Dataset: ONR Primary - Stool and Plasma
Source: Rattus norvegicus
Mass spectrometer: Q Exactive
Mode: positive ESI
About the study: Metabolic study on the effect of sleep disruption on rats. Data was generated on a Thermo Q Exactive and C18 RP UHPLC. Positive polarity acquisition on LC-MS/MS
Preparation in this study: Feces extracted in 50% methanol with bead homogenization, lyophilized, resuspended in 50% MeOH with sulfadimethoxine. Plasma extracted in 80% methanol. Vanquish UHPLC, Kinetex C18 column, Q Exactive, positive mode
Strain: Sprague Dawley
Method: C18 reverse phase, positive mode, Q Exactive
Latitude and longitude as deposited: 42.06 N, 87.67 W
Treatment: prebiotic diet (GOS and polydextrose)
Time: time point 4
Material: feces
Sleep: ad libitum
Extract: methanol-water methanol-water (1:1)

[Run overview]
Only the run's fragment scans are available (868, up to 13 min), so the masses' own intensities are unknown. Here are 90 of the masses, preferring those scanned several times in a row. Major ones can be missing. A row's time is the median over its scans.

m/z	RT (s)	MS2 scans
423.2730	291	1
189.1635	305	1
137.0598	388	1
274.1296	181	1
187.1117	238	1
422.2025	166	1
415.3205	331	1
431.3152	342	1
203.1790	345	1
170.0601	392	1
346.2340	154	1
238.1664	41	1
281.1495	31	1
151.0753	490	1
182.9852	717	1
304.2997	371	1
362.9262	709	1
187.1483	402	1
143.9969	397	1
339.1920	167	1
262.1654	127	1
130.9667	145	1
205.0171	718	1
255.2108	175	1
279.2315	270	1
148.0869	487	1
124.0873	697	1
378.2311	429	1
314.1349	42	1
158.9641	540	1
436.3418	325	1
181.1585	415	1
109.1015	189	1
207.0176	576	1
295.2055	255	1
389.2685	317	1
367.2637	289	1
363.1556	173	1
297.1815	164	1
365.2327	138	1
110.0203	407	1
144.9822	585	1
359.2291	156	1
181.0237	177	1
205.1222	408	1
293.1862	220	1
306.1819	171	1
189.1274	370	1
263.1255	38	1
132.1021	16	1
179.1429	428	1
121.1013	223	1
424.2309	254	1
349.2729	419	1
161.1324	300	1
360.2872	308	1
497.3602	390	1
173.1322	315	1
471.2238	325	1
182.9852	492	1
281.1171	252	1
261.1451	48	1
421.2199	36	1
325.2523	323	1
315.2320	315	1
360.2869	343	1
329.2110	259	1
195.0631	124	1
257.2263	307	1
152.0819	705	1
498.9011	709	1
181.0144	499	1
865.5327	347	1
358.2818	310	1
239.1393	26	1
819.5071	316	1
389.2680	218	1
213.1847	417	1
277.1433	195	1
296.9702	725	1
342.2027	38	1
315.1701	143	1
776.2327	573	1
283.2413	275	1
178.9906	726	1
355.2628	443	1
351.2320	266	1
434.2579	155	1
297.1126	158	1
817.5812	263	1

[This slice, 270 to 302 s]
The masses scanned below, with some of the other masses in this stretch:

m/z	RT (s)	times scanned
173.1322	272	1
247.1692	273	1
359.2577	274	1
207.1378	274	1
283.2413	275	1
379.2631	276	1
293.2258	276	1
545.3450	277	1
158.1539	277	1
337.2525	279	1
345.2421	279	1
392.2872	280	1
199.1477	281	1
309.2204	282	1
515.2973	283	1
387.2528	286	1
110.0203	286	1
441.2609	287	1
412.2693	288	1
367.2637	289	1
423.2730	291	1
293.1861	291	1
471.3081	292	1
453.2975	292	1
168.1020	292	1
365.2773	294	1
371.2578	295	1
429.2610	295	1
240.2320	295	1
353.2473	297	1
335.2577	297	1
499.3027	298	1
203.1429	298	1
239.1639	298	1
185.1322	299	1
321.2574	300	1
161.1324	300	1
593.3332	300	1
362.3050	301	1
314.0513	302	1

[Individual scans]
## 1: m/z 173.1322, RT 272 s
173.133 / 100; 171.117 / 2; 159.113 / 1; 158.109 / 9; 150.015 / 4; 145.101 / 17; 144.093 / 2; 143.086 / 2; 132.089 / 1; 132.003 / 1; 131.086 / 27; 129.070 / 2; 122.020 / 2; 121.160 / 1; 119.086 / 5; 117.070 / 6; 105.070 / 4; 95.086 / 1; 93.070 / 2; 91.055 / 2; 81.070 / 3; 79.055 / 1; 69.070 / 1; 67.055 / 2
Composition C13H17+; not identified further. Confidence 1.00.
Annotated peaks: 173.133 = precursor | 158.109 = C12H14+• | 145.101 = C11H13+ (C2H4 lost) | 143.086 = C11H11+ (C2H6 lost) | 131.086 = C10H11+ (C3H6 lost) | 129.070 = C10H9+ (C3H8 lost) | 119.086 = C9H11+ (C4H6 lost) | 117.070 = C9H9+ (C4H8 lost) | 105.070 = C8H9+ (C5H8 lost) | 95.086 = C7H11+ (C6H6 lost) | 93.070 = C7H9+ (C6H8 lost) | 91.055 = C7H7+ (C6H10 lost) | 81.070 = C6H9+ (C7H8 lost) | 67.055 = C5H7+

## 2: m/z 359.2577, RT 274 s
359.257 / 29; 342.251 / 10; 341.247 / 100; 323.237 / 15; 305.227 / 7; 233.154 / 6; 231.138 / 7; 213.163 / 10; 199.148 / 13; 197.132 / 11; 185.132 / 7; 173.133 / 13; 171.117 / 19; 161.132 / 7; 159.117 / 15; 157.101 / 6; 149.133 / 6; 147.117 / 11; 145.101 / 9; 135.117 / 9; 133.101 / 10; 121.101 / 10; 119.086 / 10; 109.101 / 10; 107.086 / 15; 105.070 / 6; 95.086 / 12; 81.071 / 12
Composition C23H35O3+; not identified further. Confidence 1.00. Class: Steroids and steroid derivatives.
Annotated peaks: 359.257 = precursor | 341.247 = C23H33O2+ (H2O lost) | 323.237 = C23H31O+ (2 H2O lost) | 305.227 = C23H29+ (3 H2O lost) | 233.154 = C15H21O2+ | 231.138 = C15H19O2+ | 213.163 = C16H21+ | 199.148 = C15H19+ | 197.132 = C15H17+ | 173.133 = C13H17+ | 171.117 = C13H15+ | 161.132 = C12H17+ | 159.117 = C12H15+ | 157.101 = C12H13+ | 149.133 = C11H17+ | 147.117 = C11H15+ | 145.101 = C11H13+ | 135.117 = C10H15+ | 133.101 = C10H13+ | 121.101 = C9H13+ | 119.086 = C9H11+ | 109.101 = C8H13+ | 107.086 = C8H11+ | 105.070 = C8H9+ | 95.086 = C7H11+ | 81.071 = C6H9+

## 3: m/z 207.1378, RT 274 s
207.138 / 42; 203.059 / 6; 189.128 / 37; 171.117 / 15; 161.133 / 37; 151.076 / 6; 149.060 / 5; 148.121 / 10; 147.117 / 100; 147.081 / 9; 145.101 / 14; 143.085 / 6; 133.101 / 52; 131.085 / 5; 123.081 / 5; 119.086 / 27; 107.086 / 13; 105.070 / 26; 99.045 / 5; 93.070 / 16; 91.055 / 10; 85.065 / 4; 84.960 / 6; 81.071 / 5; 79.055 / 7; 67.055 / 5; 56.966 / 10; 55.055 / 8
Composition C13H19O2+; not identified further. Confidence 1.00.
Annotated peaks: 207.138 = precursor | 189.128 = C13H17O+ (H2O lost) | 171.117 = C13H15+ (2 H2O lost) | 161.133 = C12H17+ (CH2O2 lost) | 151.076 = C9H11O2+ (C4H8 lost) | 149.060 = C9H9O2+ (C4H10 lost) | 147.117 = C11H15+ (C2H4O2 lost) | 147.081 = C10H11O+ (C3H8O lost) | 145.101 = C11H13+ (C2H6O2 lost) | 143.085 = C11H11+ | 133.101 = C10H13+ (C3H6O2 lost) | 131.085 = C10H11+ (C3H8O2 lost) | 123.081 = C8H11O+ (C5H8O lost) | 119.086 = C9H11+ (C4H8O2 lost) | 107.086 = C8H11+ | 105.070 = C8H9+ | 99.045 = C5H7O2+ | 93.070 = C7H9+ | 91.055 = C7H7+ | 85.065 = C5H9O+ | 81.071 = C6H9+ | 79.055 = C6H7+ | 67.055 = C5H7+ | 55.055 = C4H7+

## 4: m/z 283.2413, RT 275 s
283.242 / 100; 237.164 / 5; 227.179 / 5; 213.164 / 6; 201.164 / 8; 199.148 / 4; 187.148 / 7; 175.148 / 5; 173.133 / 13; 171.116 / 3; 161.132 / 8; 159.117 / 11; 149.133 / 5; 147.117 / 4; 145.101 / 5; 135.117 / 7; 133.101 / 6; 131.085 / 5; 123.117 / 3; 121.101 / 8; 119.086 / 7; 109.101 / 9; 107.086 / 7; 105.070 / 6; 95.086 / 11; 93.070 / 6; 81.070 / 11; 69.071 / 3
Composition C21H31+; not identified further. Confidence 0.95.
Possible structures for C21H34O2 [M+H-2H2O]+ (probability): C=CC1CCC2C3C(O)CC4CC(O)CCC4(C)C3CCC12C, p=0.13 | C=CC1CCC2C3CCC4CC(O)CCC4(C)C3CC(O)C12C, p=0.09 | other, p=0.78
Annotated peaks: 283.242 = precursor | 213.164 = C16H21+ (C5H10 lost) | 201.164 = C15H21+ (C6H10 lost) | 199.148 = C15H19+ (C6H12 lost) | 187.148 = C14H19+ (C7H12 lost) | 175.148 = C13H19+ | 173.133 = C13H17+ | 161.132 = C12H17+ | 159.117 = C12H15+ | 149.133 = C11H17+ | 147.117 = C11H15+ | 145.101 = C11H13+ | 135.117 = C10H15+ | 133.101 = C10H13+ | 131.085 = C10H11+ | 123.117 = C9H15+ | 121.101 = C9H13+ | 119.086 = C9H11+ | 109.101 = C8H13+ | 107.086 = C8H11+ | 105.070 = C8H9+ | 95.086 = C7H11+ | 93.070 = C7H9+ | 81.070 = C6H9+ | 69.071 = C5H9+

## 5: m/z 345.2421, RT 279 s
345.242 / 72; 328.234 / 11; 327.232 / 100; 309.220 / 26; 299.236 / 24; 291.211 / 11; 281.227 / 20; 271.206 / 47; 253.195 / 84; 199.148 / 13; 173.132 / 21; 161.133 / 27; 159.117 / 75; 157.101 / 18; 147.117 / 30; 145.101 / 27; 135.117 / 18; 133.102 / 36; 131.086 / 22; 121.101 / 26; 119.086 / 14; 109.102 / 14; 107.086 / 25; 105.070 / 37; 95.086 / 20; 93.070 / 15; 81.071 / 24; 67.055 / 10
Level 3: related to the [M+H]+ ion of pregnenolone, CC(=O)C1CCC2C3CC=C4CC(O)CCC4(C)C3CCC12C, with +CO (+27.9949 Da). That gives C22H32O3 ([M+H]+). The link is tentative.
Annotated peaks: 345.242 = precursor | 327.232 = C22H31O2+ (H2O lost) | 281.227 = C21H29+ (CH2O2 + H2O lost) | 199.148 = C15H19+ | 173.132 = C13H17+ | 161.133 = C12H17+ | 159.117 = C12H15+ | 157.101 = C12H13+ | 147.117 = C11H15+ | 145.101 = C11H13+ | 135.117 = C10H15+ | 133.102 = C10H13+ | 131.086 = C10H11+ | 121.101 = C9H13+ | 119.086 = C9H11+ | 109.102 = C8H13+ | 107.086 = C8H11+ | 105.070 = C8H9+ | 95.086 = C7H11+ | 93.070 = C7H9+ | 81.071 = C6H9+ | 67.055 = C5H7+

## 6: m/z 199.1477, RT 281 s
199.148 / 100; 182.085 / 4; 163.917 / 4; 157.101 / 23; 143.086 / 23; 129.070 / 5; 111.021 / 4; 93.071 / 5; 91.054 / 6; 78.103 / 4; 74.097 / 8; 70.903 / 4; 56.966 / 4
Composition C15H19+; not identified further. Confidence 1.00.
Possible structures for C15H20O [M+H-H2O]+ (probability): alpha-hexylcinnamaldehyde, CCCCCCC(C=O)=Cc1ccccc1, p=0.13 | other, p=0.87
Annotated peaks: 199.148 = precursor | 157.101 = C12H13+ (C3H6 lost) | 143.086 = C11H11+ (C4H8 lost) | 129.070 = C10H9+ (C5H10 lost) | 93.071 = C7H9+ | 91.054 = C7H7+

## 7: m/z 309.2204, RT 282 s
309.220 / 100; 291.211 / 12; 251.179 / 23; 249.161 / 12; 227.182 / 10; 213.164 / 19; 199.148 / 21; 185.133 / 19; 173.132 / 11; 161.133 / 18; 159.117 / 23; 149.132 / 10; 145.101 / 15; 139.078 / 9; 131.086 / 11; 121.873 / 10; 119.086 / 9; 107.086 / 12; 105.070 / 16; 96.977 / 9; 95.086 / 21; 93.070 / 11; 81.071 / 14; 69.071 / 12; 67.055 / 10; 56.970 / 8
Elutes with scan 5, and together they fit one molecule, C22H32O3, as [M+H]+ there and [M+H-2H2O]+ here. So this ion is probably C22H29O+.
Annotated peaks: 309.220 = precursor | 291.211 = C22H27+ (H2O lost) | 251.179 = C19H23+ (C3H6O lost) | 213.164 = C16H21+ (C6H8O lost) | 199.148 = C15H19+ | 185.133 = C14H17+ | 173.132 = C13H17+ | 161.133 = C12H17+ | 159.117 = C12H15+ | 149.132 = C11H17+ | 145.101 = C11H13+ | 131.086 = C10H11+ | 119.086 = C9H11+ | 107.086 = C8H11+ | 105.070 = C8H9+ | 95.086 = C7H11+ | 93.070 = C7H9+ | 81.071 = C6H9+ | 69.071 = C5H9+ | 67.055 = C5H7+

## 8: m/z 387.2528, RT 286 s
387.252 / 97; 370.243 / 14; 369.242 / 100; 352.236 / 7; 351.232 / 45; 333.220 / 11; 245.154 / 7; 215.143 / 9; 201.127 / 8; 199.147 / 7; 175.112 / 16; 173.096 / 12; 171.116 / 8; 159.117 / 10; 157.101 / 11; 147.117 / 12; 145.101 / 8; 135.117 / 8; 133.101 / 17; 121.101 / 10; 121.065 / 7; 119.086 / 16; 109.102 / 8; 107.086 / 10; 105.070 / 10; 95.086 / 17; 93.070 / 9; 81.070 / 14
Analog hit: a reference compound | CC(CCC(=O)O)C1CCC2C3CC(=O)C4CC(O)CCC4(C)C3CCC12C | [M+H-H2O]+ | delta +13.9793 | +O -H2. Ion formula C24H35O4+. The link is tentative.
Annotated peaks: 387.252 = precursor | 369.242 = C24H33O3+ (H2O lost) | 351.232 = C24H31O2+ (2 H2O lost) | 245.154 = C16H21O2+ | 201.127 = C14H17O+ | 175.112 = C12H15O+ | 173.096 = C12H13O+ | 171.116 = C13H15+ | 159.117 = C12H15+ | 157.101 = C12H13+ | 147.117 = C11H15+ | 145.101 = C11H13+ | 135.117 = C10H15+ | 133.101 = C10H13+ | 121.101 = C9H13+ | 121.065 = C8H9O+ | 119.086 = C9H11+ | 109.102 = C8H13+ | 107.086 = C8H11+ | 105.070 = C8H9+ | 95.086 = C7H11+

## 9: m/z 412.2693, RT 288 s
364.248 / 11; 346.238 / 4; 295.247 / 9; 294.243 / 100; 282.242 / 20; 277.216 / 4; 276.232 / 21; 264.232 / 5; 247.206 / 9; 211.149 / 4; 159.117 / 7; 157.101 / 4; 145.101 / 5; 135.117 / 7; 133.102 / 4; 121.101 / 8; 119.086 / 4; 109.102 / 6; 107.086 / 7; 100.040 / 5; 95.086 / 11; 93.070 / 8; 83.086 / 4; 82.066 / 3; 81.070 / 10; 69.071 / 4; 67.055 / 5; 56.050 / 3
Composition C22H38NO6+; not identified further. Confidence 0.97.
Annotated peaks: 364.248 = C21H34NO4+ (CH4O2 lost) | 294.243 = C18H32NO2+ | 282.242 = C17H32NO2+ | 276.232 = C18H30NO+ | 264.232 = C17H30NO+ | 247.206 = C17H27O+ | 211.149 = C16H19+ | 159.117 = C12H15+ | 145.101 = C11H13+ | 135.117 = C10H15+ | 133.102 = C10H13+ | 121.101 = C9H13+ | 119.086 = C9H11+ | 109.102 = C8H13+ | 107.086 = C8H11+ | 100.040 = C4H6NO2+ | 95.086 = C7H11+ | 93.070 = C7H9+ | 81.070 = C6H9+ | 67.055 = C5H7+

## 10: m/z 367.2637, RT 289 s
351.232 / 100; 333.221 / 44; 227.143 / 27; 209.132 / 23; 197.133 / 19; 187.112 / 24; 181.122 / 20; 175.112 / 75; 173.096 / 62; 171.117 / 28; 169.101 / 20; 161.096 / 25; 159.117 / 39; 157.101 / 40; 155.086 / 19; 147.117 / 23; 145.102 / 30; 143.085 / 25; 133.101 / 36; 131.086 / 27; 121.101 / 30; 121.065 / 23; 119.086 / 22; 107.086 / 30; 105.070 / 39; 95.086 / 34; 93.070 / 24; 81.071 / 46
Tentative composition C25H35O2+. Confidence 0.78.
Annotated peaks: 351.232 = C24H31O2+ (CH4 lost) | 333.221 = C24H29O+ | 227.143 = C16H19O+ | 209.132 = C16H17+ | 197.133 = C15H17+ | 187.112 = C13H15O+ | 181.122 = C11H17O2+ | 175.112 = C12H15O+ | 173.096 = C12H13O+ | 171.117 = C13H15+ | 169.101 = C13H13+ | 161.096 = C11H13O+ | 159.117 = C12H15+ | 157.101 = C12H13+ | 155.086 = C12H11+ | 147.117 = C11H15+ | 145.102 = C11H13+ | 143.085 = C11H11+ | 133.101 = C10H13+ | 131.086 = C10H11+ | 121.101 = C9H13+ | 121.065 = C8H9O+ | 119.086 = C9H11+ | 107.086 = C8H11+ | 105.070 = C8H9+ | 95.086 = C7H11+ | 93.070 = C7H9+ | 81.071 = C6H9+

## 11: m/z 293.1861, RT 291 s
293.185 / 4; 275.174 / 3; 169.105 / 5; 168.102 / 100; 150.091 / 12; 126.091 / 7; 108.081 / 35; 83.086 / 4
Composition C16H25N2O3+; not identified further. Confidence 0.98.
Annotated peaks: 293.185 = precursor | 168.102 = C9H14NO2+ | 150.091 = C9H12NO+ | 126.091 = C7H12NO+ | 108.081 = C7H10N+

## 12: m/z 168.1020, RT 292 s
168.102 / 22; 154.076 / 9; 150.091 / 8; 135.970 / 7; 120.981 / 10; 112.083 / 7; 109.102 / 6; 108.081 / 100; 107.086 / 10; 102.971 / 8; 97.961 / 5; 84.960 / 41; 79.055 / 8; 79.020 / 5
Ion C9H14NO2+, likely [M+H]+ of C9H13NO2; structure open. Confidence 0.95.
Annotated peaks: 168.102 = precursor | 150.091 = C9H12NO+ (H2O lost) | 109.102 = C8H13+ (CHNO2 lost) | 108.081 = C7H10N+ (C2H4O2 lost) | 107.086 = C8H11+ (CH3NO2 lost) | 79.055 = C6H7+ (C3H7NO2 lost)

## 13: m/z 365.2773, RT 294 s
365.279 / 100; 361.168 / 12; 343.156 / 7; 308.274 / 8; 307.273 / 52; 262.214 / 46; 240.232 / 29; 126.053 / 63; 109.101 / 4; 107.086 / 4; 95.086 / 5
[M+Na]+ of C19H38N2O3: Lauramidopropyl betaine, CCCCCCCCCCCC(=O)NCCC[N+](C)(C)CC(=O)[O-], or an isomer much like it. Confidence 0.93. Class: Carboxylic acids and derivatives.
Annotated peaks: 365.279 = precursor | 307.273 = C17H36N2NaO+ (C2H2O2 lost) | 262.214 = C15H29NNaO+ | 240.232 = C15H30NO+ | 126.053 = C4H9NNaO2+ | 109.101 = C8H13+ | 107.086 = C8H11+ | 95.086 = C7H11+

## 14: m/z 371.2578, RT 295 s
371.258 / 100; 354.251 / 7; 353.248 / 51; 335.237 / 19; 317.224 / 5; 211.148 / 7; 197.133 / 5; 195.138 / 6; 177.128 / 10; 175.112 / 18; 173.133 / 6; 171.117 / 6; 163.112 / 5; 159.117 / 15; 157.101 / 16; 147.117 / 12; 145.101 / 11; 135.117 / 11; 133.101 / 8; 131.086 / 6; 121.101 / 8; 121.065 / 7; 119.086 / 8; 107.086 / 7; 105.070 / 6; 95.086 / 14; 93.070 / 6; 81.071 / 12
Composition C24H35O3+; not identified further. Confidence 1.00. Class: Steroids and steroid derivatives.
Annotated peaks: 371.258 = precursor | 353.248 = C24H33O2+ (H2O lost) | 335.237 = C24H31O+ (2 H2O lost) | 211.148 = C16H19+ | 197.133 = C15H17+ | 195.138 = C12H19O2+ | 177.128 = C12H17O+ | 175.112 = C12H15O+ | 173.133 = C13H17+ | 171.117 = C13H15+ | 163.112 = C11H15O+ | 159.117 = C12H15+ | 157.101 = C12H13+ | 147.117 = C11H15+ | 145.101 = C11H13+ | 135.117 = C10H15+ | 133.101 = C10H13+ | 131.086 = C10H11+ | 121.101 = C9H13+ | 121.065 = C8H9O+ | 119.086 = C9H11+ | 107.086 = C8H11+ | 105.070 = C8H9+ | 95.086 = C7H11+ | 93.070 = C7H9+ | 81.071 = C6H9+

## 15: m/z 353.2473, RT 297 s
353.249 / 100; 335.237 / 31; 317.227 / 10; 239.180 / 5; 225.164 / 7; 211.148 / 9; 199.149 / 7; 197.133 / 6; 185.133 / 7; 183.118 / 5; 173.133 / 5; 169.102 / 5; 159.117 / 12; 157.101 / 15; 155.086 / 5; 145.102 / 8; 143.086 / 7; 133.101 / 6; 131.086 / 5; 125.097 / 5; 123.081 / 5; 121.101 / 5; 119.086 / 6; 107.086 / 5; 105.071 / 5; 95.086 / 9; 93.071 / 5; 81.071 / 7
Tentative composition C24H33O2+. Confidence 0.80.
Annotated peaks: 353.249 = precursor | 335.237 = C24H31O+ (H2O lost) | 317.227 = C24H29+ (2 H2O lost) | 239.180 = C18H23+ | 225.164 = C17H21+ | 211.148 = C16H19+ | 199.149 = C15H19+ | 197.133 = C15H17+ | 185.133 = C14H17+ | 183.118 = C14H15+ | 173.133 = C13H17+ | 169.102 = C13H13+ | 159.117 = C12H15+ | 157.101 = C12H13+ | 155.086 = C12H11+ | 145.102 = C11H13+ | 143.086 = C11H11+ | 133.101 = C10H13+ | 131.086 = C10H11+ | 125.097 = C8H13O+ | 123.081 = C8H11O+ | 121.101 = C9H13+ | 119.086 = C9H11+ | 107.086 = C8H11+ | 105.071 = C8H9+ | 95.086 = C7H11+ | 93.071 = C7H9+ | 81.071 = C6H9+

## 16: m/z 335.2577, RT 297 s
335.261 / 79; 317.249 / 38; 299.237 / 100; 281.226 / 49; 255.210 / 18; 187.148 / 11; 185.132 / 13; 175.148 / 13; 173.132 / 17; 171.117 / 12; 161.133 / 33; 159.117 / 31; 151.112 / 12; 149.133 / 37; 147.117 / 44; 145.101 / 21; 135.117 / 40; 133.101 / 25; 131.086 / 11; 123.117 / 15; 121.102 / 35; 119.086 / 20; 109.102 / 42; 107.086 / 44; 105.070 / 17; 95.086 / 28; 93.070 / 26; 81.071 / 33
[M+H]+ of C21H34O3. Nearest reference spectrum 11-Keto-pregnanediol, CC(O)C1CCC2C3CCC4CC(O)CCC4(C)C3C(=O)CC12C; the fit is partial, so an isomer is as likely. Belongs to Lipids and lipid-like molecules / Steroids and steroid derivatives.
Annotated peaks: 335.261 = precursor | 317.249 = C21H33O2+ (H2O lost) | 299.237 = C21H31O+ (2 H2O lost) | 281.226 = C21H29+ (3 H2O lost) | 255.210 = C19H27+ | 187.148 = C14H19+ | 175.148 = C13H19+ | 173.132 = C13H17+ | 171.117 = C13H15+ | 161.133 = C12H17+ | 159.117 = C12H15+ | 149.133 = C11H17+ | 147.117 = C11H15+ | 145.101 = C11H13+ | 135.117 = C10H15+ | 133.101 = C10H13+ | 131.086 = C10H11+ | 123.117 = C9H15+ | 121.102 = C9H13+ | 119.086 = C9H11+ | 109.102 = C8H13+ | 107.086 = C8H11+ | 105.070 = C8H9+ | 95.086 = C7H11+

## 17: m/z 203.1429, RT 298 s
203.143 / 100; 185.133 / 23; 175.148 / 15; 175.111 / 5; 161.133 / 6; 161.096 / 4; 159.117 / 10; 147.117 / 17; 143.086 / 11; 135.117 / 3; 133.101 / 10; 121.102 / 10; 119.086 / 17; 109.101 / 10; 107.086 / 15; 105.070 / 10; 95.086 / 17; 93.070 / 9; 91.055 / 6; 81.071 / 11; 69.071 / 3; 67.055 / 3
Composition C14H19O+; not identified further. Confidence 1.00.
Annotated peaks: 203.143 = precursor | 185.133 = C14H17+ (H2O lost) | 175.148 = C13H19+ (CO lost) | 161.133 = C12H17+ (C2H2O lost) | 161.096 = C11H13O+ (C3H6 lost) | 159.117 = C12H15+ (C2H4O lost) | 147.117 = C11H15+ (C3H4O lost) | 143.086 = C11H11+ (C3H8O lost) | 135.117 = C10H15+ (C4H4O lost) | 133.101 = C10H13+ (C4H6O lost) | 121.102 = C9H13+ (C5H6O lost) | 119.086 = C9H11+ (C5H8O lost) | 109.101 = C8H13+ (C6H6O lost) | 107.086 = C8H11+ (C6H8O lost) | 105.070 = C8H9+ (C6H10O lost) | 95.086 = C7H11+ | 93.070 = C7H9+ | 91.055 = C7H7+ | 81.071 = C6H9+ | 69.071 = C5H9+ | 67.055 = C5H7+

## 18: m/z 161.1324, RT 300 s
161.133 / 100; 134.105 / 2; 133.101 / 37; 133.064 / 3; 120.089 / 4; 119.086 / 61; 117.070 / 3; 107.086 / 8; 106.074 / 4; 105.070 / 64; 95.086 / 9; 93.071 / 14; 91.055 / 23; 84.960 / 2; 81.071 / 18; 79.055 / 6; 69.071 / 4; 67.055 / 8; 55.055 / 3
Composition C12H17+; not identified further. Confidence 0.99.
Annotated peaks: 161.133 = precursor | 133.101 = C10H13+ (C2H4 lost) | 119.086 = C9H11+ (C3H6 lost) | 117.070 = C9H9+ (C3H8 lost) | 107.086 = C8H11+ (C4H6 lost) | 105.070 = C8H9+ (C4H8 lost) | 95.086 = C7H11+ (C5H6 lost) | 93.071 = C7H9+ (C5H8 lost) | 91.055 = C7H7+ (C5H10 lost) | 81.071 = C6H9+ (C6H8 lost) | 79.055 = C6H7+ (C6H10 lost) | 69.071 = C5H9+ (C7H8 lost) | 67.055 = C5H7+ (C7H10 lost) | 55.055 = C4H7+

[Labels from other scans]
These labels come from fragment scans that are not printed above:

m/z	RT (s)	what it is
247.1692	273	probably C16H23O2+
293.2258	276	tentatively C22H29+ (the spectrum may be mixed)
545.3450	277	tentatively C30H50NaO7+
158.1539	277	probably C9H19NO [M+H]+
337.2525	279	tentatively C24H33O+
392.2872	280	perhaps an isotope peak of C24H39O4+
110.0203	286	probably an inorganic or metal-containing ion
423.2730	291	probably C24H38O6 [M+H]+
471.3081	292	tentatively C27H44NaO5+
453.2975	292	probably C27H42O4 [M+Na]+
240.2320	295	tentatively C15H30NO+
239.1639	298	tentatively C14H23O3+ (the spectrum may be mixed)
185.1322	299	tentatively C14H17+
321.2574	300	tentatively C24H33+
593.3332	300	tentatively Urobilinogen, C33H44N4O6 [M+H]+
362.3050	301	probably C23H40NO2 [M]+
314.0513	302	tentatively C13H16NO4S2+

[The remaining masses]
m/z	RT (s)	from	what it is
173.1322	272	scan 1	C13H17+
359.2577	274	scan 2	C23H35O3+
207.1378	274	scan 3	C13H19O2+
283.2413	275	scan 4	C21H31+
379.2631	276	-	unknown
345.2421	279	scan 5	probably C22H32O3 [M+H]+
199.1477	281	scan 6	C15H19+
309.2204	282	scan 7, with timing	probably [M+H-2H2O]+ of the molecule that gives 345.2421 (C22H32O3)
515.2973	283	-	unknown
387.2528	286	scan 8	C24H35O4+
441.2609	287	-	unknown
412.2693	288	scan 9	C22H38NO6+
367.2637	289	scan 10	tentatively C25H35O2+
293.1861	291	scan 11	C16H25N2O3+
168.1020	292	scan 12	probably C9H13NO2 [M+H]+
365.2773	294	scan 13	Lauramidopropyl betaine or an isomer, C19H38N2O3 [M+Na]+, usually a lab contaminant
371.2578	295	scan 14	C24H35O3+
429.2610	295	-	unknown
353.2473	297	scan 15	tentatively C24H33O2+
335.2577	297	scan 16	tentatively 11-Keto-pregnanediol or an isomer, C21H34O3 [M+H]+
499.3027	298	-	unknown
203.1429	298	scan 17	C14H19O+
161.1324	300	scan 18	C12H17+

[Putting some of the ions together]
- At 279 s, 2 masses probably come from one molecule, C22H32O3: 345.2421 [M+H]+ and 309.2204 [M+H-2H2O]+.